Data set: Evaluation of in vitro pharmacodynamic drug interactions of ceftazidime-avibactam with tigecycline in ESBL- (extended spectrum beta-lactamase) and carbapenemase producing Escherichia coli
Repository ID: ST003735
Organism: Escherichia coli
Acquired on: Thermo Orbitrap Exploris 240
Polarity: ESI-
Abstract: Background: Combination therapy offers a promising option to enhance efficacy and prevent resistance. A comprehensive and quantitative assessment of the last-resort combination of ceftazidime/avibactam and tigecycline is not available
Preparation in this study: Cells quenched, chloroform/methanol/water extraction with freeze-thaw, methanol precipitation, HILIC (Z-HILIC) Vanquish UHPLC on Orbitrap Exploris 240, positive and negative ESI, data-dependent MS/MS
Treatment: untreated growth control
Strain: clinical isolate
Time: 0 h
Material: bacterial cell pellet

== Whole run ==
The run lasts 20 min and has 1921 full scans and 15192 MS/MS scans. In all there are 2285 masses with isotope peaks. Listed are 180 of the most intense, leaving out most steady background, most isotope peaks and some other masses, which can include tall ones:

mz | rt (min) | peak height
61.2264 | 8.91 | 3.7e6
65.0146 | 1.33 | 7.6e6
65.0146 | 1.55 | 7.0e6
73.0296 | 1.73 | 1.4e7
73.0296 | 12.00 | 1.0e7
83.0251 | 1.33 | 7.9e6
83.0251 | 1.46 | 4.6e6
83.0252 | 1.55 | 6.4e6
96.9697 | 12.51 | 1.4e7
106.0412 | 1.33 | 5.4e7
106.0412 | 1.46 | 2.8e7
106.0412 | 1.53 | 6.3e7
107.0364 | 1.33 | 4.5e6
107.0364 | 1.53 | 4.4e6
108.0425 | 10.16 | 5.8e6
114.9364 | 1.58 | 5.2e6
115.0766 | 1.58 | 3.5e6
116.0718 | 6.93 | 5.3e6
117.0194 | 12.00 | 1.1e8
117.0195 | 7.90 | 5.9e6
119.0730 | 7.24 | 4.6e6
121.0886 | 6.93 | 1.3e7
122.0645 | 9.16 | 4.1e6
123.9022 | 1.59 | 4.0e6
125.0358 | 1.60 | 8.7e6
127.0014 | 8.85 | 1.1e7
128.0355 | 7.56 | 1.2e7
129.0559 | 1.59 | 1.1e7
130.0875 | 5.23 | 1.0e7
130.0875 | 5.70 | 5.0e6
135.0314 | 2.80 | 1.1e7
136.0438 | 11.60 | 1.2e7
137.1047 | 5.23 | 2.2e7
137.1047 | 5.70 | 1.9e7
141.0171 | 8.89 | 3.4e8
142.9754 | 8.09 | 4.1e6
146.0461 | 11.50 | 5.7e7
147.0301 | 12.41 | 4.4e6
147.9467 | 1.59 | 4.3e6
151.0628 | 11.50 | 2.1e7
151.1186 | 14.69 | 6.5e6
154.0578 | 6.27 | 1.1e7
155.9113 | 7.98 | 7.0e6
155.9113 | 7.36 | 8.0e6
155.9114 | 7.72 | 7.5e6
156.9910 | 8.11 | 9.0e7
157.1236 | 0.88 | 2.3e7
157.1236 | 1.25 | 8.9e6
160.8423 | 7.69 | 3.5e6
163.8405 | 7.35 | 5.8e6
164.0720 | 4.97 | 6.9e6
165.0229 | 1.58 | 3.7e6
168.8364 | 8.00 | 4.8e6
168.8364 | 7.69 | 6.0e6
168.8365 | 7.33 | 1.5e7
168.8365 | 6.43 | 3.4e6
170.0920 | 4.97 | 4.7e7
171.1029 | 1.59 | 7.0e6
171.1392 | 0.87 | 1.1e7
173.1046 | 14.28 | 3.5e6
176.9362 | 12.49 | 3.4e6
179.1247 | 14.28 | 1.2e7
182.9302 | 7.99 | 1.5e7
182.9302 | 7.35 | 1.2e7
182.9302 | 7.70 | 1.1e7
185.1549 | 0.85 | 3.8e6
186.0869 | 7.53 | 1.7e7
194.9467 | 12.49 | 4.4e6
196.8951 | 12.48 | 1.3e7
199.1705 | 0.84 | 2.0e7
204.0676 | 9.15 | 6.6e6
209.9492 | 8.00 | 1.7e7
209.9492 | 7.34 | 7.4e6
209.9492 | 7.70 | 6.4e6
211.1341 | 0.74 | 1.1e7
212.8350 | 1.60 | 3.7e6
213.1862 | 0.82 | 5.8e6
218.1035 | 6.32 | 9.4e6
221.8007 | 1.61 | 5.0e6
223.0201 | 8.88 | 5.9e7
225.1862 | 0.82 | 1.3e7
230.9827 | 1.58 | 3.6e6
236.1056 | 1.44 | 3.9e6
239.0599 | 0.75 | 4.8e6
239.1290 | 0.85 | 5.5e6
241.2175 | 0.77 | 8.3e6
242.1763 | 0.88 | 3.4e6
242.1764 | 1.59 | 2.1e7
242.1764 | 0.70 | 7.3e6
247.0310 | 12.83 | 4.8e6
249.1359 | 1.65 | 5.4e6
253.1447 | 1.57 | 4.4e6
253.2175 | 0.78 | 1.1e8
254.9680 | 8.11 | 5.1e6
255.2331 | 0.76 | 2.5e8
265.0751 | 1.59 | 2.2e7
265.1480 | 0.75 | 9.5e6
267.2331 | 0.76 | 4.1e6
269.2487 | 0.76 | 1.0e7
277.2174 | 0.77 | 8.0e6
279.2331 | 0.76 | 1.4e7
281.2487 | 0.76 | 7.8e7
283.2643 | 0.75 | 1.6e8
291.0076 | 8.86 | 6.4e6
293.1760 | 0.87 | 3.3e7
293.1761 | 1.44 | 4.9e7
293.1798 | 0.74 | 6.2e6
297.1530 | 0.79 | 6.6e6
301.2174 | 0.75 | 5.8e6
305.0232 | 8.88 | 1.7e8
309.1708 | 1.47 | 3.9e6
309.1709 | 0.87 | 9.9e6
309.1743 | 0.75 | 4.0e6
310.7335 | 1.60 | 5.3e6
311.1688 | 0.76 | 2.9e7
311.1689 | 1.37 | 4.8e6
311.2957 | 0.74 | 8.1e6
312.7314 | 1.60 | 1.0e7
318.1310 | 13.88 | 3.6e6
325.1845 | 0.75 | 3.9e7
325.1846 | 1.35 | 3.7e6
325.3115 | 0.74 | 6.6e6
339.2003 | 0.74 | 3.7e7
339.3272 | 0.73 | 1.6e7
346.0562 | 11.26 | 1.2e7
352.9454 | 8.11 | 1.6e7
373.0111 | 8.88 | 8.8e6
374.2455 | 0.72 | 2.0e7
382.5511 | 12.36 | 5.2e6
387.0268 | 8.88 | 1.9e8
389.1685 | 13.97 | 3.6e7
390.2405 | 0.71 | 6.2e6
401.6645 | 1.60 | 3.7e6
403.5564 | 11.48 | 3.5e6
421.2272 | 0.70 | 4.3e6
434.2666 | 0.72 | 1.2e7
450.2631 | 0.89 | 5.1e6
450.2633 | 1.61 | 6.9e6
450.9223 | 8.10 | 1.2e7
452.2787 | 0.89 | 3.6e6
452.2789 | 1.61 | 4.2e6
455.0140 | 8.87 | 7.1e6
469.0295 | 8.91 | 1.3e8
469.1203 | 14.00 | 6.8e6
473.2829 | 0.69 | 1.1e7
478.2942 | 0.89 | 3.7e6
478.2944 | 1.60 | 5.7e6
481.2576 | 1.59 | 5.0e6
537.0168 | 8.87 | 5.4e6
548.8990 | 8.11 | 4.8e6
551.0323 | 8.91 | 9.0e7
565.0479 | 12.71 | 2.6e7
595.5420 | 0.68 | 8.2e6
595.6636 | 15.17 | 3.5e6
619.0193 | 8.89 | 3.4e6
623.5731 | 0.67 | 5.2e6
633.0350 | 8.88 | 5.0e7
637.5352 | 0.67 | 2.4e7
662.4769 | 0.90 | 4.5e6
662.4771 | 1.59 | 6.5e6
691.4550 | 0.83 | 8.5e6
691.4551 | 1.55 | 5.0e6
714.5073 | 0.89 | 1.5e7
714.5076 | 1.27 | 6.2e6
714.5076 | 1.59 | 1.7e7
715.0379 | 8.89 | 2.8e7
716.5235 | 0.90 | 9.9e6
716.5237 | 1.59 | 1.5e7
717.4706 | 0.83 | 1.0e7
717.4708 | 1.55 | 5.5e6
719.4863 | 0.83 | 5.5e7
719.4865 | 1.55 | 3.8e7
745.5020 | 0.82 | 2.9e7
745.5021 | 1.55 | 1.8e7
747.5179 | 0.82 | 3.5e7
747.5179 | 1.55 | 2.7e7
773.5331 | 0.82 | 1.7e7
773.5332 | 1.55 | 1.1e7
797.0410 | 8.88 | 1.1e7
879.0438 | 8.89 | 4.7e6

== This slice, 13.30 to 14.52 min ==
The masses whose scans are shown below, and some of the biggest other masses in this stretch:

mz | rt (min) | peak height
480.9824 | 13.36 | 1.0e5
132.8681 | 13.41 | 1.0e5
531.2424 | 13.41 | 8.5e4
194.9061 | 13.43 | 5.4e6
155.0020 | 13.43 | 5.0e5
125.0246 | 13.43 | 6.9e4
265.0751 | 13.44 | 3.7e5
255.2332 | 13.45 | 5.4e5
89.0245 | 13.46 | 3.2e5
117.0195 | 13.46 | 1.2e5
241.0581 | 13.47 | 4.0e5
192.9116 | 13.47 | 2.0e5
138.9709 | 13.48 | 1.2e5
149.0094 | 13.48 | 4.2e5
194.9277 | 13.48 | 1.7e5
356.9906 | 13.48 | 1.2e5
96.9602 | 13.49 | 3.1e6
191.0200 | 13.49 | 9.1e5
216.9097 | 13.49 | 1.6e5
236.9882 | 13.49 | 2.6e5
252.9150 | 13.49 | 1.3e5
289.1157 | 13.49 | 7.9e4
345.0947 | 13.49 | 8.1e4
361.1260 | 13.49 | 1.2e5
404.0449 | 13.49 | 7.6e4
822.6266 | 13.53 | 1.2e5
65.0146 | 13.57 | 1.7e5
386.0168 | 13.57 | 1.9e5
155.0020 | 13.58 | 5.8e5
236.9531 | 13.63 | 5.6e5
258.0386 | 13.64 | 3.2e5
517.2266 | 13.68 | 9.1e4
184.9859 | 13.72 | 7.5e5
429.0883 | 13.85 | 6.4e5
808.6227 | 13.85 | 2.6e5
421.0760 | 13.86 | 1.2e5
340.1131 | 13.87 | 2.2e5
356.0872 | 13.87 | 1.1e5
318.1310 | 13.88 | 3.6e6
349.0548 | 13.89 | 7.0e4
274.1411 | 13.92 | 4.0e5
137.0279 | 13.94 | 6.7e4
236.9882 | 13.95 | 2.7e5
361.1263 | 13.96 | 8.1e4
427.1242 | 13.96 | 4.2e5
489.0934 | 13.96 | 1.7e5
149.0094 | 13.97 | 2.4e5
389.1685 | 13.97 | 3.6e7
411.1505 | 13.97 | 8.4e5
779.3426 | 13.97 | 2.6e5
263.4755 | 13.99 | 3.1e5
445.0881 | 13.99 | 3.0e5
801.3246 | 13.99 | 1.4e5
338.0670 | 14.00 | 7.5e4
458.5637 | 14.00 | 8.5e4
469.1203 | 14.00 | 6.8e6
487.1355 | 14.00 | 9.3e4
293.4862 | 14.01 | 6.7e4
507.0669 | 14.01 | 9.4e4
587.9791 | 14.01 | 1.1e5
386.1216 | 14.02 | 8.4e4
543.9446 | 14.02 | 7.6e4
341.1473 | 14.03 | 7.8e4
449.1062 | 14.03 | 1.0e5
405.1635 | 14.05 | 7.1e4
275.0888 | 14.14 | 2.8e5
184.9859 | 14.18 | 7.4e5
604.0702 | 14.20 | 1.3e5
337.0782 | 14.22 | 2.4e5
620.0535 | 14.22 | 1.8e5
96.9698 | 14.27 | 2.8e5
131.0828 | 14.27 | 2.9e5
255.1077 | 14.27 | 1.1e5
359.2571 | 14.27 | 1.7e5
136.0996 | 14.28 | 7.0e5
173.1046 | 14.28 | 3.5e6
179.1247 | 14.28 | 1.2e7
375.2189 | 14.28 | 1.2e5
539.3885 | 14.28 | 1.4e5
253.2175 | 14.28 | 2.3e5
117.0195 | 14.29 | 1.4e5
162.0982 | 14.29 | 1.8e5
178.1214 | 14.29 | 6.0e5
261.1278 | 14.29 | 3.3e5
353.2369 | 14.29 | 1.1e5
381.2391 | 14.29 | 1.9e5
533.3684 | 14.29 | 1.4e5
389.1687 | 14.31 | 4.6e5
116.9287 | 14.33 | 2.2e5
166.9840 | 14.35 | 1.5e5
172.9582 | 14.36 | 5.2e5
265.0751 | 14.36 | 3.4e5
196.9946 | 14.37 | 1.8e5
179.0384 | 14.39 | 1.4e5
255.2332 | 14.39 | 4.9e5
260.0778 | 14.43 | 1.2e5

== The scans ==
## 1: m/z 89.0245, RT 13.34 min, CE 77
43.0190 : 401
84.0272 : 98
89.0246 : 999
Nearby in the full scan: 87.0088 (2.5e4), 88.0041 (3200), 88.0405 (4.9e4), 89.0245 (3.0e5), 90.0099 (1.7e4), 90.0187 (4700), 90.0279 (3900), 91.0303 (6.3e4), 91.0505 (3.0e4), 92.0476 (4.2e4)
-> Composition C3H5O3-; not identified further. This scan alone may not settle the call.
Annotated peaks:
- 43.0190 C2H3O- (loss of CH2O2)
- 89.0246 precursor

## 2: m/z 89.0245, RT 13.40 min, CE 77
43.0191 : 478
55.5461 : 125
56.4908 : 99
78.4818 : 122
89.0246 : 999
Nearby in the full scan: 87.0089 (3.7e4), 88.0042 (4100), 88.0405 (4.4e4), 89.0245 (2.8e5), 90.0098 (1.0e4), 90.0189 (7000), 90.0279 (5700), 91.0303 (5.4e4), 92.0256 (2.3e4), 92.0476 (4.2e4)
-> Composition C3H5O3-; not identified further. This scan alone may not settle the call.
Annotated peaks:
- 43.0191 C2H3O- (loss of CH2O2)
- 89.0246 precursor

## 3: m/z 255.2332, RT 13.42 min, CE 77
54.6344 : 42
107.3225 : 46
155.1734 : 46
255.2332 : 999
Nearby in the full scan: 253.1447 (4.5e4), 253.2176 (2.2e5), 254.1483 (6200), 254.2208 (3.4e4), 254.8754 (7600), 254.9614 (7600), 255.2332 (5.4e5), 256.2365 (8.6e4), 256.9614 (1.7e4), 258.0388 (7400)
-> Best ion formula, uncertain: C16H31O2-. This scan alone may not settle the call.

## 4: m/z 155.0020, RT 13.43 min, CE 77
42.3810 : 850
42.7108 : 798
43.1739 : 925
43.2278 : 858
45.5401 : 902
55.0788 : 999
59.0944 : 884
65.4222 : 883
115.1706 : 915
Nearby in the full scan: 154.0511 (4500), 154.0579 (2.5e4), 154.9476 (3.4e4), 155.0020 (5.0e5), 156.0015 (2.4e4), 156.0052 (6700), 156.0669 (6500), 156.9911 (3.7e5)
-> Composition C3H7O5S-; not identified further. This scan alone may not settle the call. Much of the strong signal is not assigned to this ion.

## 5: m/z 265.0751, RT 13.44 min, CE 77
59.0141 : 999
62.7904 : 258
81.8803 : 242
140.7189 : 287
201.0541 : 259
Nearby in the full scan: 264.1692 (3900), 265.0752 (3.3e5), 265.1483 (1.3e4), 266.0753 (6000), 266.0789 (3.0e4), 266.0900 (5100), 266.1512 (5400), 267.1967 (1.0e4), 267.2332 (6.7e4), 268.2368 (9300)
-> Composition C10H17O6S-; not identified further. This scan alone may not settle the call. Much of the strong signal is not assigned to this ion.

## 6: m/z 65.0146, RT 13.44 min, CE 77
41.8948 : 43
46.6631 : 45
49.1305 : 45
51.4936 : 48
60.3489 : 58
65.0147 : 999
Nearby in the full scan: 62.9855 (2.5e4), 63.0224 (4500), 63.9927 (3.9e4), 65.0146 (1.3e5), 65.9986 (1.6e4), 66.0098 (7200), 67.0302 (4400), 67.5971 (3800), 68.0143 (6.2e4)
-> Best ion formula, uncertain: C3HN2-. This scan alone may not settle the call.

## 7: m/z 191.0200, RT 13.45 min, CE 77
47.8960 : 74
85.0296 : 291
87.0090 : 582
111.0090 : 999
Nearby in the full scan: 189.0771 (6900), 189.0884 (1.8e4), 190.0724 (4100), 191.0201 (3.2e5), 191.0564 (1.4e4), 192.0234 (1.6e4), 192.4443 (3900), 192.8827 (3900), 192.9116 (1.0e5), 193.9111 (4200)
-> [M-H]- of C6H8O7; probably Citric acid, O=C(O)CC(O)(CC(=O)O)C(=O)O or a near isomer. Likely class: Carboxylic acids and derivatives.
Structure candidates for C6H8O7 [M-H]-, most likely first:
- Citric acid, O=C(O)CC(O)(CC(=O)O)C(=O)O (0.44)
- not listed (0.56)
Annotated peaks:
- 85.0296 C4H5O2-
- 87.0090 C3H3O3-
- 111.0090 C5H3O3- (loss of CH4O4)

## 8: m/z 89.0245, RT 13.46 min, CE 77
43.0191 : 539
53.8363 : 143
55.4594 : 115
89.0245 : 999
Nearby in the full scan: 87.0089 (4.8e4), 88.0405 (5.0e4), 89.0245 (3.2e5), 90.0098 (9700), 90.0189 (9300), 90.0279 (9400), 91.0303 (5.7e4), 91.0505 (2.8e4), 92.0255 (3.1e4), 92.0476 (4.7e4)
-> Composition C3H5O3-; not identified further. This scan alone may not settle the call.
Annotated peaks:
- 43.0191 C2H3O- (loss of CH2O2)
- 89.0245 precursor

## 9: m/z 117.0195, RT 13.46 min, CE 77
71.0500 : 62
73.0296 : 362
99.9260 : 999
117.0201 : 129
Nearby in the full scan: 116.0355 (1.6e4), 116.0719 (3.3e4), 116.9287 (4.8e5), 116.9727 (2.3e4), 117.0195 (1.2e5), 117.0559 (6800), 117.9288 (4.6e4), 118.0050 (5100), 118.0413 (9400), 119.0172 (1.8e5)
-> Composition C4H5O4-; not identified further. This scan alone may not settle the call. The spectrum may be mixed.

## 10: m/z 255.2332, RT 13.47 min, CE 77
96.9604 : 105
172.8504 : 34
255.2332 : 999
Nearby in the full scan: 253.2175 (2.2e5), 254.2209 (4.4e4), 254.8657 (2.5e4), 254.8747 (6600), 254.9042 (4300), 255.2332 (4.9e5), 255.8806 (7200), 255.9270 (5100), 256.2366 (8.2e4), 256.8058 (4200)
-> Composition C16H31O2-; not identified further. This scan alone may not settle the call.

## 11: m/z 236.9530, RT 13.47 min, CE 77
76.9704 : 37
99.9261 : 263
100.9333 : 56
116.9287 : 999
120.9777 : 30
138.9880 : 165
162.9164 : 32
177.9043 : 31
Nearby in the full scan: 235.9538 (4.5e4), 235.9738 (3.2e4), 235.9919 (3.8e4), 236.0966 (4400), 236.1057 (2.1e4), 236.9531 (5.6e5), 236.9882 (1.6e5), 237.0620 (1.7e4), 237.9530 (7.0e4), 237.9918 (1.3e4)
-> Reads as inorganic or metal-containing ion. This scan alone may not settle the call.

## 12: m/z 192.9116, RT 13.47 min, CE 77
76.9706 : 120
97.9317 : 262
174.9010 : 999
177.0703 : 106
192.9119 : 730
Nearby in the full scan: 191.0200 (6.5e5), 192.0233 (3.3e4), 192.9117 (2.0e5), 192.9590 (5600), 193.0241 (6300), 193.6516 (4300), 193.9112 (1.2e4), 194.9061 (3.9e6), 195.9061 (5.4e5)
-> Reads as inorganic or metal-containing ion. This scan alone may not settle the call.

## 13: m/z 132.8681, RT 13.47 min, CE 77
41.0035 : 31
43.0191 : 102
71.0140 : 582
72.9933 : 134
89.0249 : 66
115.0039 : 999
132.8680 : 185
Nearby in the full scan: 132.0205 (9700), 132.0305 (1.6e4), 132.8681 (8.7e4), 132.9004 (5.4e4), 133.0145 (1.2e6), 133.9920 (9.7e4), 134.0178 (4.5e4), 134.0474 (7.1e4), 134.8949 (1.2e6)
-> No confident formula. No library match. The spectrum may be mixed.

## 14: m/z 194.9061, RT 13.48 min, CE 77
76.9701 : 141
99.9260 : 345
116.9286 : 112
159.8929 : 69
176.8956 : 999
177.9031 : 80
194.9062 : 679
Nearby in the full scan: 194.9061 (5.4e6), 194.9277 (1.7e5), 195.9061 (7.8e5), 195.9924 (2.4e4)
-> Reads as inorganic or metal-containing ion.

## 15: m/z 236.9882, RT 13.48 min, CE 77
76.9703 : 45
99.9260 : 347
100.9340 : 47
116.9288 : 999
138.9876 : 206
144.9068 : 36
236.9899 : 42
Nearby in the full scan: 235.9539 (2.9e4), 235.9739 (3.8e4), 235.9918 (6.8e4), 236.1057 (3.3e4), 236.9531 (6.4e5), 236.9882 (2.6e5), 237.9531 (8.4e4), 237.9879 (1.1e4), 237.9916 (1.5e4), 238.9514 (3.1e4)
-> Reads as inorganic or metal-containing ion. The spectrum may be mixed.

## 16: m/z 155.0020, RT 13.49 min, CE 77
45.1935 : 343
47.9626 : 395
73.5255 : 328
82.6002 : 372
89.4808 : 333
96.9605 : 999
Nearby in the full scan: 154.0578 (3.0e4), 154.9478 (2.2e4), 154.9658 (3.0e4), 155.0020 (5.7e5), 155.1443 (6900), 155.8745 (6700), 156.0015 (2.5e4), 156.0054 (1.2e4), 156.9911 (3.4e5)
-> C3H7O5S-; most likely C3H8O5S as [M-H]-. No structure assigned. Much of the strong signal is not assigned to this ion.

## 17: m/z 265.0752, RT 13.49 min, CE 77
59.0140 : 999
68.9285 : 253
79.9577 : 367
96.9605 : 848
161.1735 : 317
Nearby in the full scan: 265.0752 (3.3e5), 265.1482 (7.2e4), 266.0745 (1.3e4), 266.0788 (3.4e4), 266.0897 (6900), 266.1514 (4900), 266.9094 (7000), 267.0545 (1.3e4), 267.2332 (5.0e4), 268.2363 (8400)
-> Best ion formula, uncertain: C10H17O6S-.
Annotated peaks:
- 59.0140 C2H3O2-
- 96.9605 HO4S-

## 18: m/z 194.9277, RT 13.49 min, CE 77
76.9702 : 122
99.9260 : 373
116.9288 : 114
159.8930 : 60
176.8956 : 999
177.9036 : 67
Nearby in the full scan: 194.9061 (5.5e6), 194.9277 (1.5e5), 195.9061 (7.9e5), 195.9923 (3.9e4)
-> Reads as inorganic or metal-containing ion. The spectrum may be mixed.

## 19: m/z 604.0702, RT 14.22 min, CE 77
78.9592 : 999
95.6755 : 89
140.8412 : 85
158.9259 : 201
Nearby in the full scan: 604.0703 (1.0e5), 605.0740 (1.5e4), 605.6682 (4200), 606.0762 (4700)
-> [M-H]- of C16H25N5O16P2; probably Guanosine diphosphate mannose, Nc1nc2c(ncn2C2OC(COP(=O)(O)OP(=O)(O)OC3OC(CO)C(O)C(O)C3O)C(O)C2O)c(=O)[nH]1 or a near isomer.
Structure candidates for C16H25N5O16P2 [M-H]-, most likely first:
- Guanosine diphosphate mannose, Nc1nc2c(ncn2C2OC(COP(=O)(O)OP(=O)(O)OC3OC(CO)C(O)C(O)C3O)C(O)C2O)c(=O)[nH]1 (0.48)
- not listed (0.52)
Annotated peaks:
- 78.9592 O3P-

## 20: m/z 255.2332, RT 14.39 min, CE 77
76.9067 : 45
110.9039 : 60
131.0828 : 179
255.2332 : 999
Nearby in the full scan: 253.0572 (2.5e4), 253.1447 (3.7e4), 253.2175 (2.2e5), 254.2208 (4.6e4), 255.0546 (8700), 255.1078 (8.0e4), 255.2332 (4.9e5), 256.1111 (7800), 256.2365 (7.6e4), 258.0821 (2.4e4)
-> Composition C16H31O2-; not identified further.

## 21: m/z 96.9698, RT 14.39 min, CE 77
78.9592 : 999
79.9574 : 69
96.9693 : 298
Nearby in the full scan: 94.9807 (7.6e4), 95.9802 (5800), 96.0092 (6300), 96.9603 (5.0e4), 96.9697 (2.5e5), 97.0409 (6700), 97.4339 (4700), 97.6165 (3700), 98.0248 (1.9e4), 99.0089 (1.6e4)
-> Best ion formula, uncertain: CH2ClO3-. This scan alone may not settle the call.
Structure candidates for CH3ClO3 [M-H]-, most likely first:
- chloromethanetriol, OC(O)(O)Cl (0.22)
- not listed (0.78)
Annotated peaks:
- 78.9592 CClO2- (loss of H2O)
- 96.9693 precursor

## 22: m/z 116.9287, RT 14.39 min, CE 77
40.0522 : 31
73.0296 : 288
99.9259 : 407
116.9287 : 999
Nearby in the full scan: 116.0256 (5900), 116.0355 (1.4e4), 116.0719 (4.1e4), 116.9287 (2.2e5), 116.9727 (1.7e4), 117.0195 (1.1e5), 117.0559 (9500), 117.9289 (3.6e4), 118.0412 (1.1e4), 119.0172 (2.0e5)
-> Reads as inorganic or metal-containing ion. This scan alone may not settle the call.

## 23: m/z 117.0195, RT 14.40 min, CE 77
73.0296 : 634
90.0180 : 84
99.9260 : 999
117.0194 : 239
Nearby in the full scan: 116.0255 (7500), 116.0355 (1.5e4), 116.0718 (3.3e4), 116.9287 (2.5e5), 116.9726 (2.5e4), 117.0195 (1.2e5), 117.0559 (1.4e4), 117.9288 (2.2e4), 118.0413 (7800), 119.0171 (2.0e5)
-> Composition C4H5O4-; not identified further. The spectrum may be mixed.

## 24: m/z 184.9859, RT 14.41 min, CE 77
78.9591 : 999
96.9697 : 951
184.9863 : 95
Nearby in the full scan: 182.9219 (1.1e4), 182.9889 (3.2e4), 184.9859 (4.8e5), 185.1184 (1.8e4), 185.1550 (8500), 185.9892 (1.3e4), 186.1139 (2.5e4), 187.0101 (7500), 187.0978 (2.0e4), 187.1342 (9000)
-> Tentatively 3-phosphoglyceric acid, O=C(O)C(O)COP(=O)(O)O (C3H7O7P, [M-H]-).
Structure candidates for C3H7O7P [M-H]-, most likely first:
- 3-phosphoglyceric acid, O=C(O)C(O)COP(=O)(O)O (0.59)
- 2-phosphoglyceric acid, O=C(O)C(CO)OP(=O)(O)O (0.22)
- phosphono 2,3-dihydroxypropanoate, O=C(OP(=O)(O)O)C(O)CO (0.03)
- not listed (0.16)
Annotated peaks:
- 78.9591 O3P-
- 96.9697 H2O4P- (loss of C3H4O3)
- 184.9863 precursor

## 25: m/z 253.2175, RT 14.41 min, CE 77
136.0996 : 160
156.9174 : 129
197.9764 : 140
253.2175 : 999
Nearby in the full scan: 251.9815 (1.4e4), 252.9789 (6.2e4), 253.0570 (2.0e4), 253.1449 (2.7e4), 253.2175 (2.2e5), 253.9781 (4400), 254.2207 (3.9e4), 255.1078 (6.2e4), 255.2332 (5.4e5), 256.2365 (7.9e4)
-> Composition C16H29O2-; not identified further.

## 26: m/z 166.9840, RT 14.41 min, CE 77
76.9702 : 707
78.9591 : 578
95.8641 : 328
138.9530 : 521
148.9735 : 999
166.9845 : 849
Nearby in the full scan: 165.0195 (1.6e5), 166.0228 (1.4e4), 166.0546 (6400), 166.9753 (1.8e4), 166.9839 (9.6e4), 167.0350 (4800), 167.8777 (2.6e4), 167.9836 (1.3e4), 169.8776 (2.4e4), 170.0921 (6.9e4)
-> Reads as inorganic or metal-containing ion.

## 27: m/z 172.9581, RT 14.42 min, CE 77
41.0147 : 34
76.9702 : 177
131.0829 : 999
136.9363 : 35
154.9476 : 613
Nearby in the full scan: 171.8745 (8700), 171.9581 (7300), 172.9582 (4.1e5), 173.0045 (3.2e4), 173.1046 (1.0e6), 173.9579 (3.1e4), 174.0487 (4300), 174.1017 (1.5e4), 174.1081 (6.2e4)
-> Precursor loses H2O to 154.9476. No confident formula. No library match. The spectrum may be mixed.

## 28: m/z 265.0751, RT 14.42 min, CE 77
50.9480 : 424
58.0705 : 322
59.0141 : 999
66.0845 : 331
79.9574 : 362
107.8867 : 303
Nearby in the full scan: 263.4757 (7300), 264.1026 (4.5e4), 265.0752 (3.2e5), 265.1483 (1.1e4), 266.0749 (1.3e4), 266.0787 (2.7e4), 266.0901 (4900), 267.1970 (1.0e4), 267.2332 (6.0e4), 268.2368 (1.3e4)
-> Best ion formula, uncertain: C10H17O6S-. This scan alone may not settle the call. Much of the strong signal is not assigned to this ion.

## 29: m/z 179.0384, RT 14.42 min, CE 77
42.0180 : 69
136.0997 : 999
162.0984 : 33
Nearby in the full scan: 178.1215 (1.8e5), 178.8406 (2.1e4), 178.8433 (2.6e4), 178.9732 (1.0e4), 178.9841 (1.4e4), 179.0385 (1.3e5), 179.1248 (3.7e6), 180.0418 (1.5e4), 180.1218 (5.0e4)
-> Best ion formula, uncertain: C6H11O4S-. This ion alone may not settle the call. Much of the strong signal is not assigned to this ion. The spectrum may be mixed.

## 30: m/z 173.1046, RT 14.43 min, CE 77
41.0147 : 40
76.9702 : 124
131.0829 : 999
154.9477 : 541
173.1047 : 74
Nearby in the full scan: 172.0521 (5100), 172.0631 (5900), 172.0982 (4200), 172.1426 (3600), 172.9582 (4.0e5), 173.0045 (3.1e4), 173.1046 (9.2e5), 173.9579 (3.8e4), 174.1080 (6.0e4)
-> Likely Arginine, NC(N)=NCCCC(N)C(=O)O (C6H14N4O2, [M-H]-). Likely class: Carboxylic acids and derivatives.
Structure candidates for C6H14N4O2 [M-H]-, most likely first:
- Arginine, NC(N)=NCCCC(N)C(=O)O (0.79)
- not listed (0.21)
Annotated peaks:
- 131.0829 C5H11N2O2- (loss of CH2N2)
- 173.1047 precursor

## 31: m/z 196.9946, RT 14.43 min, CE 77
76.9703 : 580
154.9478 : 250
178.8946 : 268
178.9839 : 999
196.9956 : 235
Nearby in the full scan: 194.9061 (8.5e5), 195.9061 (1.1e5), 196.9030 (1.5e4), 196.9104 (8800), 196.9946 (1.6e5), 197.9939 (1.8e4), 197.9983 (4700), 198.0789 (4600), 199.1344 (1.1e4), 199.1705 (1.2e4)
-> Reads as inorganic or metal-containing ion.

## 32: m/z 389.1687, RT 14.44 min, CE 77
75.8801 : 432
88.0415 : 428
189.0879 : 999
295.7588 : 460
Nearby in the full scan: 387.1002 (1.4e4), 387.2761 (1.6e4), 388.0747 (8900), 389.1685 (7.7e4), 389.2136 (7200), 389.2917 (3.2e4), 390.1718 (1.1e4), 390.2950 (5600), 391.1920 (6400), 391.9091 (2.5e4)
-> Tentatively alanyl-gamma-glutamyl-meso-diaminopimelic acid, CC(N)C(=O)NC(CCC(=O)NC(CCCC(N)C(=O)O)C(=O)O)C(=O)O or a related isomer (C15H26N4O8, [M-H]-). This scan alone may not settle the call.
Annotated peaks:
- 88.0415 C3H6NO2-
- 189.0879 C7H13N2O4-

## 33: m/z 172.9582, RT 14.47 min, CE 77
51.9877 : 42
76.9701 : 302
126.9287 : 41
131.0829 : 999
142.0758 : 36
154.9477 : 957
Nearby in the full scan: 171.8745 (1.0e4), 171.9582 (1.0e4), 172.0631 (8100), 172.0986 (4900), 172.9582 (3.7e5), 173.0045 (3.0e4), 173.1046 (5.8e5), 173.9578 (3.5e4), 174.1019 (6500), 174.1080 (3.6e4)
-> Composition C2H5O5S2-; not identified further. This scan alone may not settle the call. The spectrum may be mixed.
Annotated peaks:
- 76.9701 CHO2S- (loss of CH4O3S)
- 154.9477 C2H3O4S2- (loss of H2O)

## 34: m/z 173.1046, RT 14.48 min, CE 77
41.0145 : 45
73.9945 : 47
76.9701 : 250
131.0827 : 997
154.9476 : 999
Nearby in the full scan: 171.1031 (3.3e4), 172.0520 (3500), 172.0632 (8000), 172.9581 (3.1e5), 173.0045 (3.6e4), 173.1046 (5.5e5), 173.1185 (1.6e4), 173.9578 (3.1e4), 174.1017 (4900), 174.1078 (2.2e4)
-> Likely Arginine, NC(N)=NCCCC(N)C(=O)O (C6H14N4O2, [M-H]-). Much of the strong signal is not assigned to this ion.

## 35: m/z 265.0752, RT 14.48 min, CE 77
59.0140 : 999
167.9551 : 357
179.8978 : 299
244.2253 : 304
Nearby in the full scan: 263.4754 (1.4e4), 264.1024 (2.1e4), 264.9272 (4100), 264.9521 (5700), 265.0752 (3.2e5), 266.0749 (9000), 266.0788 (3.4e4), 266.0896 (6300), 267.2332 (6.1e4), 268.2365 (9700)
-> Best ion formula, uncertain: C10H17O6S-. This scan alone may not settle the call.
Annotated peaks:
- 59.0140 C2H3O2-

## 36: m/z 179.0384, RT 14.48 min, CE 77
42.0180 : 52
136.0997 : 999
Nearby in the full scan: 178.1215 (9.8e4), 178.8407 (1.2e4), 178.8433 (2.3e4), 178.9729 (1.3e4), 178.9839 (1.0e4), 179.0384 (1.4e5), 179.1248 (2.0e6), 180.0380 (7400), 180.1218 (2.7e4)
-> Best ion formula, uncertain: C6H11O4S-. This ion alone may not settle the call. Much of the strong signal is not assigned to this ion. The spectrum may be mixed.

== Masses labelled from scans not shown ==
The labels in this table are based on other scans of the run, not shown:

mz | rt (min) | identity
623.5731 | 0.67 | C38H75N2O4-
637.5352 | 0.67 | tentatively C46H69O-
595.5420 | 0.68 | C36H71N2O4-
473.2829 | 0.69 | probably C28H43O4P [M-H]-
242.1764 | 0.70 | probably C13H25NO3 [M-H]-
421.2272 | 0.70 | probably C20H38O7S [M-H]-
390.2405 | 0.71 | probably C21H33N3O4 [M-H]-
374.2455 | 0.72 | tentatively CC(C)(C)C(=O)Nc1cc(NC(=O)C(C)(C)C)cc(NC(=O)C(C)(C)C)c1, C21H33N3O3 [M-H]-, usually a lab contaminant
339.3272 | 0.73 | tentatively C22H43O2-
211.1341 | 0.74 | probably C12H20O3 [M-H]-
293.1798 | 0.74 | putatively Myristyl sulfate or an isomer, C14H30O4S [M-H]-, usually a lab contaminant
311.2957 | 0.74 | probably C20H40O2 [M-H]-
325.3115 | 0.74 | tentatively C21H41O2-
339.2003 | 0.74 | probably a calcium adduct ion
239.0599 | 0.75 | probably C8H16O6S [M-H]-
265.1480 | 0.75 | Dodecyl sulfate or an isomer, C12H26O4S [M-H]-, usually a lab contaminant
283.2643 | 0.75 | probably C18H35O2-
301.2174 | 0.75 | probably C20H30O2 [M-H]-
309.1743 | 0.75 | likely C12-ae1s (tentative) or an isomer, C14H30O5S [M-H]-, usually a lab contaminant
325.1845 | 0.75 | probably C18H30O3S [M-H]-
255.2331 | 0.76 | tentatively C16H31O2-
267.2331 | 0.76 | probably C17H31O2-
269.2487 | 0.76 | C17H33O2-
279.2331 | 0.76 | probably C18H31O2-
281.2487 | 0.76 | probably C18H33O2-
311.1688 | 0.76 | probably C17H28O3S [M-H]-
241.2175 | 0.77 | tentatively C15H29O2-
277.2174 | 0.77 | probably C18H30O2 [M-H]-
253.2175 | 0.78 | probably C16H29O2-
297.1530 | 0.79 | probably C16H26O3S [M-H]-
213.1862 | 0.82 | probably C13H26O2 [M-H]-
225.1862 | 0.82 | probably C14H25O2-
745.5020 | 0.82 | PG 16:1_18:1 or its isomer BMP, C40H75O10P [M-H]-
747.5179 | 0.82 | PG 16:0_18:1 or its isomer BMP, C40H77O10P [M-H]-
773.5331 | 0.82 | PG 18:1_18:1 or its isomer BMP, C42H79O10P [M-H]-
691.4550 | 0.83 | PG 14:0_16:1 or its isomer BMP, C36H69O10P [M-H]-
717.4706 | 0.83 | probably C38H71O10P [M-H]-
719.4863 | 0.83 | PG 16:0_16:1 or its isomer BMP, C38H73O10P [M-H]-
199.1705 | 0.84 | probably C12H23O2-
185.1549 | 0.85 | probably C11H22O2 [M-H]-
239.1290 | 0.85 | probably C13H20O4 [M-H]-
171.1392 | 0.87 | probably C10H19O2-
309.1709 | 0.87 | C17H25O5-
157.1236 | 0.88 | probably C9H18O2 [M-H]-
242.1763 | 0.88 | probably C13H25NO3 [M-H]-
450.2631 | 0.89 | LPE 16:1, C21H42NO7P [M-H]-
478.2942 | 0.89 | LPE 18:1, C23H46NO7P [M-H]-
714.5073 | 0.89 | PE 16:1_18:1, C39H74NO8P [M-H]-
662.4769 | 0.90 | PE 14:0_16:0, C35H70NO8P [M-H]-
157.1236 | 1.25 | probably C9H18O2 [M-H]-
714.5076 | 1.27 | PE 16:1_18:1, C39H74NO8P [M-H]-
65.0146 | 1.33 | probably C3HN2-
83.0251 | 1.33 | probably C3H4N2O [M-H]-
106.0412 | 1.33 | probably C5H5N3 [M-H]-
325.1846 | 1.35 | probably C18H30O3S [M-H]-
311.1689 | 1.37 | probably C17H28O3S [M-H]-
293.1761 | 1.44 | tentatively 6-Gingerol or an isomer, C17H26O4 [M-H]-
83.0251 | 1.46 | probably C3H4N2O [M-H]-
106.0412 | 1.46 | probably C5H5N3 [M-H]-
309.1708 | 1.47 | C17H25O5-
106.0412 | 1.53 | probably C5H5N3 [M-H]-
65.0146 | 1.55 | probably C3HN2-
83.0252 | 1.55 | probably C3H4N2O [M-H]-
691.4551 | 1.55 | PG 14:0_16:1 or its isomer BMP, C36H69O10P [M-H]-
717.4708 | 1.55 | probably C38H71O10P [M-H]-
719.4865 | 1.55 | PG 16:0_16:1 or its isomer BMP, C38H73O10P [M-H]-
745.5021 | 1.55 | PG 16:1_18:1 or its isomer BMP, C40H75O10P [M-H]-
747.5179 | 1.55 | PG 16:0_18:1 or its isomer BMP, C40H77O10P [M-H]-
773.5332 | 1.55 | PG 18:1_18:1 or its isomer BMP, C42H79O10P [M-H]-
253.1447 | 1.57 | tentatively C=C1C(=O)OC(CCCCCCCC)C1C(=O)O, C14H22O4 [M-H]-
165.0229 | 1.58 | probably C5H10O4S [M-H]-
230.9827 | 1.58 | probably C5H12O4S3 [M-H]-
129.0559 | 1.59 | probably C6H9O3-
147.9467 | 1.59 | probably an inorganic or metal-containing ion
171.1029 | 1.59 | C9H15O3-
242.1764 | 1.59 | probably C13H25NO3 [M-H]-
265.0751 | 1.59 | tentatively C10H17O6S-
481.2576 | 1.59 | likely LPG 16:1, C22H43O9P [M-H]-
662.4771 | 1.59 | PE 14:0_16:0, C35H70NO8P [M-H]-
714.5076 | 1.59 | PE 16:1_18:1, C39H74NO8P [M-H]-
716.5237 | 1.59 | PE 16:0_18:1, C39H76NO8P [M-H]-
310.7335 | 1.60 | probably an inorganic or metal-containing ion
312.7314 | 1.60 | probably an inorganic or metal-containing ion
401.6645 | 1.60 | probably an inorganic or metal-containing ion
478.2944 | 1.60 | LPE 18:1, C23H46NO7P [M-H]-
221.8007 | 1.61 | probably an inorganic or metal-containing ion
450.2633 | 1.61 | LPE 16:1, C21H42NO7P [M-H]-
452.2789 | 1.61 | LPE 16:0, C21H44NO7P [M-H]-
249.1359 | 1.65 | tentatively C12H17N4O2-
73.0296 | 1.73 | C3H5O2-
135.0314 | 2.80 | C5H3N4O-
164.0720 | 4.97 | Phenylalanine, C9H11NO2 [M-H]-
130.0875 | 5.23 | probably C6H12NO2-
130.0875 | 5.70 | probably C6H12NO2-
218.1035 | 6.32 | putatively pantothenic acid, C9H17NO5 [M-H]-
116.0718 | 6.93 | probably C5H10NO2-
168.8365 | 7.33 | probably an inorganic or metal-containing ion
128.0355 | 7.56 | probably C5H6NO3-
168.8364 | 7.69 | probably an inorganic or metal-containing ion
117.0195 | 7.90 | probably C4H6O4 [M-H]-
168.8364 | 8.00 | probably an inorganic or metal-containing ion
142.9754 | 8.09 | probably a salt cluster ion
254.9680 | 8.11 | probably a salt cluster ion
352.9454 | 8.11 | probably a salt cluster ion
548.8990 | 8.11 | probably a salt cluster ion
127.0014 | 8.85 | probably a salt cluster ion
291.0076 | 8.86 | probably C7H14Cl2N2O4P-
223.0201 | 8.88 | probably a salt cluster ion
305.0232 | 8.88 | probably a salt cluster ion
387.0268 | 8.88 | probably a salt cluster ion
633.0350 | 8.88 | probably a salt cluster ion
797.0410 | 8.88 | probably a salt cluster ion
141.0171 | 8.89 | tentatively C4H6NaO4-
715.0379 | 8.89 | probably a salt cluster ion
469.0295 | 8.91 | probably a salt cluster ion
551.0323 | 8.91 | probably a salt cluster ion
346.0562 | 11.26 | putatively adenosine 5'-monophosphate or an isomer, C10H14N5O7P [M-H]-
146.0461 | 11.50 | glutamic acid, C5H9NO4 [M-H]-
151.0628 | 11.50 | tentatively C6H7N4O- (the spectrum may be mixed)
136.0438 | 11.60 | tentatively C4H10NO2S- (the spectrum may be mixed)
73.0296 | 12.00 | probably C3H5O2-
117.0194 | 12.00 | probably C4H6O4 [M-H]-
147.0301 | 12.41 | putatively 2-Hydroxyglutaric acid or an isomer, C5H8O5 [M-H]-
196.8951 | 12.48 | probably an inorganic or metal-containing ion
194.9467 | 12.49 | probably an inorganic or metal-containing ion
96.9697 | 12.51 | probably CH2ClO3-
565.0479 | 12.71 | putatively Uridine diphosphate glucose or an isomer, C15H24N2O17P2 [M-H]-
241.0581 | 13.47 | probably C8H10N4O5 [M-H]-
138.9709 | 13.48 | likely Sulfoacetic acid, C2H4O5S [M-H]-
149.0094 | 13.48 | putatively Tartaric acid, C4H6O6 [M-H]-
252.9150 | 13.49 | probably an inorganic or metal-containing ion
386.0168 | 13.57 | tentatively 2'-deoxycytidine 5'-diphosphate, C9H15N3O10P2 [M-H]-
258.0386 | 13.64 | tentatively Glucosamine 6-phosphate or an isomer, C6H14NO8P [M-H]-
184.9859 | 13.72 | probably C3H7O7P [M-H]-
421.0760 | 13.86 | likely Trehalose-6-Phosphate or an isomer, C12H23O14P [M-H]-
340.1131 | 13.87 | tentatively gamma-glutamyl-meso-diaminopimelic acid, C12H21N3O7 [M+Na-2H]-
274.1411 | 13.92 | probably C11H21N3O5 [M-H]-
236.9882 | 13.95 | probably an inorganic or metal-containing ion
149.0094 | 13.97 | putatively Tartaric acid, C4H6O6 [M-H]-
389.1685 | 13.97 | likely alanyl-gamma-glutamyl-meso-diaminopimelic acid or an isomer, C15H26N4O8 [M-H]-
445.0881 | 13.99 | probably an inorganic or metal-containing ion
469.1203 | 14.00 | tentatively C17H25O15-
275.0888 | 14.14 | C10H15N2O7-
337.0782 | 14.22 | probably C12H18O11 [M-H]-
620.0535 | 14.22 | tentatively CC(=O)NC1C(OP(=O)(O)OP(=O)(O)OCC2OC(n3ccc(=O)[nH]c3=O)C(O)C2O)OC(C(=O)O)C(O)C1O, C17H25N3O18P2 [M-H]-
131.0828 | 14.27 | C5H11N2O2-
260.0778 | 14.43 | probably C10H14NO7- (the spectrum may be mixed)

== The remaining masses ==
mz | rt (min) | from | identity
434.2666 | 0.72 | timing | probably [M+CH3COO]- of the molecule that gives 374.2455 (C21H33N3O3), usually a lab contaminant
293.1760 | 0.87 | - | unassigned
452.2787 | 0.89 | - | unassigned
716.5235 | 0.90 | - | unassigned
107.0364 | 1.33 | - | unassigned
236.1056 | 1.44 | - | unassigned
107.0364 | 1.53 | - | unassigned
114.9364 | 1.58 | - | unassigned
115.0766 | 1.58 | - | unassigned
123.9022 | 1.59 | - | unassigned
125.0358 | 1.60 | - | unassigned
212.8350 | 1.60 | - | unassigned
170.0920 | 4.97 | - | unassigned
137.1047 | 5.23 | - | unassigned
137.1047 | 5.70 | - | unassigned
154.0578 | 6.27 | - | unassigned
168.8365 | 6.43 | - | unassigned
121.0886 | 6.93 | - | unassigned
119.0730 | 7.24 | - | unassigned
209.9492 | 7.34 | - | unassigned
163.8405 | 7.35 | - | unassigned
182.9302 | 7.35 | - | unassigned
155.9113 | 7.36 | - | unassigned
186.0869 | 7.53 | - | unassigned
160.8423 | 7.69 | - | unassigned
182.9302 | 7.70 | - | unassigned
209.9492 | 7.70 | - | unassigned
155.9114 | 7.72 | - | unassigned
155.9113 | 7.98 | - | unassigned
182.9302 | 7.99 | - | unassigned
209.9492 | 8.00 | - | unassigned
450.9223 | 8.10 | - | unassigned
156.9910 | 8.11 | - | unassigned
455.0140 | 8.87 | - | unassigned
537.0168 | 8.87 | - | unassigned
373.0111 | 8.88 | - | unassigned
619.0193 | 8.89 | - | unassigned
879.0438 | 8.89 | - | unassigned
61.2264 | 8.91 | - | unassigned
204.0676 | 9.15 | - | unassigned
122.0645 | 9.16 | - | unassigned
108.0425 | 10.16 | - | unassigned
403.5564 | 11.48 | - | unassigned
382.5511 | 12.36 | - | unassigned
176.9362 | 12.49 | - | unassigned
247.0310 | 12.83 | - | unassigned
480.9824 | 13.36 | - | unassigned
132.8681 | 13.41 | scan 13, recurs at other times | unassigned (perhaps background, or a peak's tail)
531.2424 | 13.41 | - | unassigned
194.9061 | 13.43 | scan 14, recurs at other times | probably an inorganic or metal-containing ion (perhaps background, or a peak's tail)
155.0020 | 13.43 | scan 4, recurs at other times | probably C3H7O5S- (the spectrum may be mixed) (perhaps background, or a peak's tail)
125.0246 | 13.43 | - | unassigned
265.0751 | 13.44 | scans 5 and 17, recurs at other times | probably C10H17O6S- (the spectrum may be mixed) (perhaps background, or a peak's tail)
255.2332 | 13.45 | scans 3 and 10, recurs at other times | tentatively C16H31O2- (perhaps background, or a peak's tail)
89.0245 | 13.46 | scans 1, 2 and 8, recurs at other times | probably C3H5O3- (perhaps background, or a peak's tail)
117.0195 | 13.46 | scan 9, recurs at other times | probably C4H5O4- (the spectrum may be mixed) (perhaps background, or a peak's tail)
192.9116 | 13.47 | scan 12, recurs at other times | probably an inorganic or metal-containing ion (perhaps background, or a peak's tail)
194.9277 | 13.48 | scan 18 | probably an inorganic or metal-containing ion
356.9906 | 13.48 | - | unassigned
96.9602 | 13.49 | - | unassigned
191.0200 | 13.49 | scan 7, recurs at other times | likely Citric acid or an isomer, C6H8O7 [M-H]- (perhaps background, or a peak's tail)
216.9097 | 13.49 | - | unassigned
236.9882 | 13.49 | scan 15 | probably an inorganic or metal-containing ion
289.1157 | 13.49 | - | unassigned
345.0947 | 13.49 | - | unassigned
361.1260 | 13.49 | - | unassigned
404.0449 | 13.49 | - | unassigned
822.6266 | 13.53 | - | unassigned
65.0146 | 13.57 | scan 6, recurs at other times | tentatively C3HN2- (perhaps background, or a peak's tail)
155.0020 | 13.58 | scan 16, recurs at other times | probably C3H8O5S [M-H]- (the spectrum may be mixed) (perhaps background, or a peak's tail)
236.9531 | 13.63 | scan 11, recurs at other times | probably an inorganic or metal-containing ion (perhaps background, or a peak's tail)
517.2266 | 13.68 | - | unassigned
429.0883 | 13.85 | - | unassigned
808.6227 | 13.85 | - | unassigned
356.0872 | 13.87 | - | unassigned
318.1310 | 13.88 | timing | probably [M-H]- of the molecule that gives 340.1131 (tentatively gamma-glutamyl-meso-diaminopimelic acid)
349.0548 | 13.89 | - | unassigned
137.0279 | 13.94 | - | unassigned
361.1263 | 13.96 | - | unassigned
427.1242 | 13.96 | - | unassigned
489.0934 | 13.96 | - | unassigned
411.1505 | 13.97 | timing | probably [M+Na-2H]- of the molecule that gives 389.1685 (C15H26N4O8)
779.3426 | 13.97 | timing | probably [2M-H]- of the molecule that gives 389.1685 (C15H26N4O8)
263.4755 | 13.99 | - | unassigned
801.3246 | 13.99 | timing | probably [2M+Na-2H]- of the molecule that gives 389.1685 (C15H26N4O8)
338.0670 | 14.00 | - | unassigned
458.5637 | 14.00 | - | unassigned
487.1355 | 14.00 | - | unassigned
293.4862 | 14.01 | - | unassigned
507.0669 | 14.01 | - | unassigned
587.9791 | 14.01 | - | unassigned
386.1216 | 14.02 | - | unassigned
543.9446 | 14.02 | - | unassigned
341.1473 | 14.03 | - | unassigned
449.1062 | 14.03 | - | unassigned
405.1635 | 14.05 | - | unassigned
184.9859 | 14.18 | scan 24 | tentatively 3-phosphoglyceric acid, C3H7O7P [M-H]-
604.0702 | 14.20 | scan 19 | likely Guanosine diphosphate mannose or an isomer, C16H25N5O16P2 [M-H]-
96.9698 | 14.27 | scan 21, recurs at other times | tentatively CH2ClO3- (perhaps background, or a peak's tail)
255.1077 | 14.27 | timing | probably [M-H+CH3COONa]- of the molecule that gives 173.1046 (likely Arginine)
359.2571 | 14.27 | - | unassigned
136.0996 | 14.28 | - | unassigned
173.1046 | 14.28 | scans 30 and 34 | likely Arginine, C6H14N4O2 [M-H]-
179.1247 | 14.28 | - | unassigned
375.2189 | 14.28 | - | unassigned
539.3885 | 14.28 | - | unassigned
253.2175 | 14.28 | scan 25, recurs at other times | probably C16H29O2- (perhaps background, or a peak's tail)
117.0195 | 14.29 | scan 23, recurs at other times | probably C4H5O4- (the spectrum may be mixed) (perhaps background, or a peak's tail)
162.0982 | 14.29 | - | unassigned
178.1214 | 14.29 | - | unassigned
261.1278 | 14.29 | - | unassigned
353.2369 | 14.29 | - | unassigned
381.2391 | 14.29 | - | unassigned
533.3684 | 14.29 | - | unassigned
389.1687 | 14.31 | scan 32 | tentatively alanyl-gamma-glutamyl-meso-diaminopimelic acid or an isomer, C15H26N4O8 [M-H]-
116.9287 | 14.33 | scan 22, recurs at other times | probably an inorganic or metal-containing ion (perhaps background, or a peak's tail)
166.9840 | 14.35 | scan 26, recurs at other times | probably an inorganic or metal-containing ion (perhaps background, or a peak's tail)
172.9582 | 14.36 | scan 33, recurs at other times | probably C2H5O5S2- (the spectrum may be mixed) (perhaps background, or a peak's tail)
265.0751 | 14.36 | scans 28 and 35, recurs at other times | tentatively C10H17O6S- (the spectrum may be mixed) (perhaps background, or a peak's tail)
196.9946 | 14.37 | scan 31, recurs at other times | probably an inorganic or metal-containing ion (perhaps background, or a peak's tail)
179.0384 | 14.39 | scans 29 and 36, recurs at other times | tentatively C6H11O4S- (the spectrum may be mixed) (perhaps background, or a peak's tail)
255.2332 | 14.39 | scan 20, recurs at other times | probably C16H31O2- (perhaps background, or a peak's tail)
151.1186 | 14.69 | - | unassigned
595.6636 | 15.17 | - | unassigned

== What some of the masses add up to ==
- At 0.72 min, 2 masses probably come from one molecule, tentatively CC(C)(C)C(=O)Nc1cc(NC(=O)C(C)(C)C)cc(NC(=O)C(C)(C)C)c1 (C21H33N3O3), usually a lab contaminant: 374.2455 [M-H]- and 434.2666 [M+CH3COO]-.
- At 13.87 min, 2 masses probably come from one molecule, tentatively gamma-glutamyl-meso-diaminopimelic acid (C12H21N3O7): 340.1131 [M+Na-2H]- and 318.1310 [M-H]-.
- At 13.97 min, 4 masses probably come from one molecule, likely alanyl-gamma-glutamyl-meso-diaminopimelic acid or an isomer (C15H26N4O8): 389.1685 [M-H]-, 411.1505 [M+Na-2H]-, 779.3426 [2M-H]- and 801.3246 [2M+Na-2H]-.
- At 14.28 min, 2 masses probably come from one molecule, likely Arginine (C6H14N4O2): 173.1046 [M-H]- and 255.1077 [M-H+CH3COONa]-.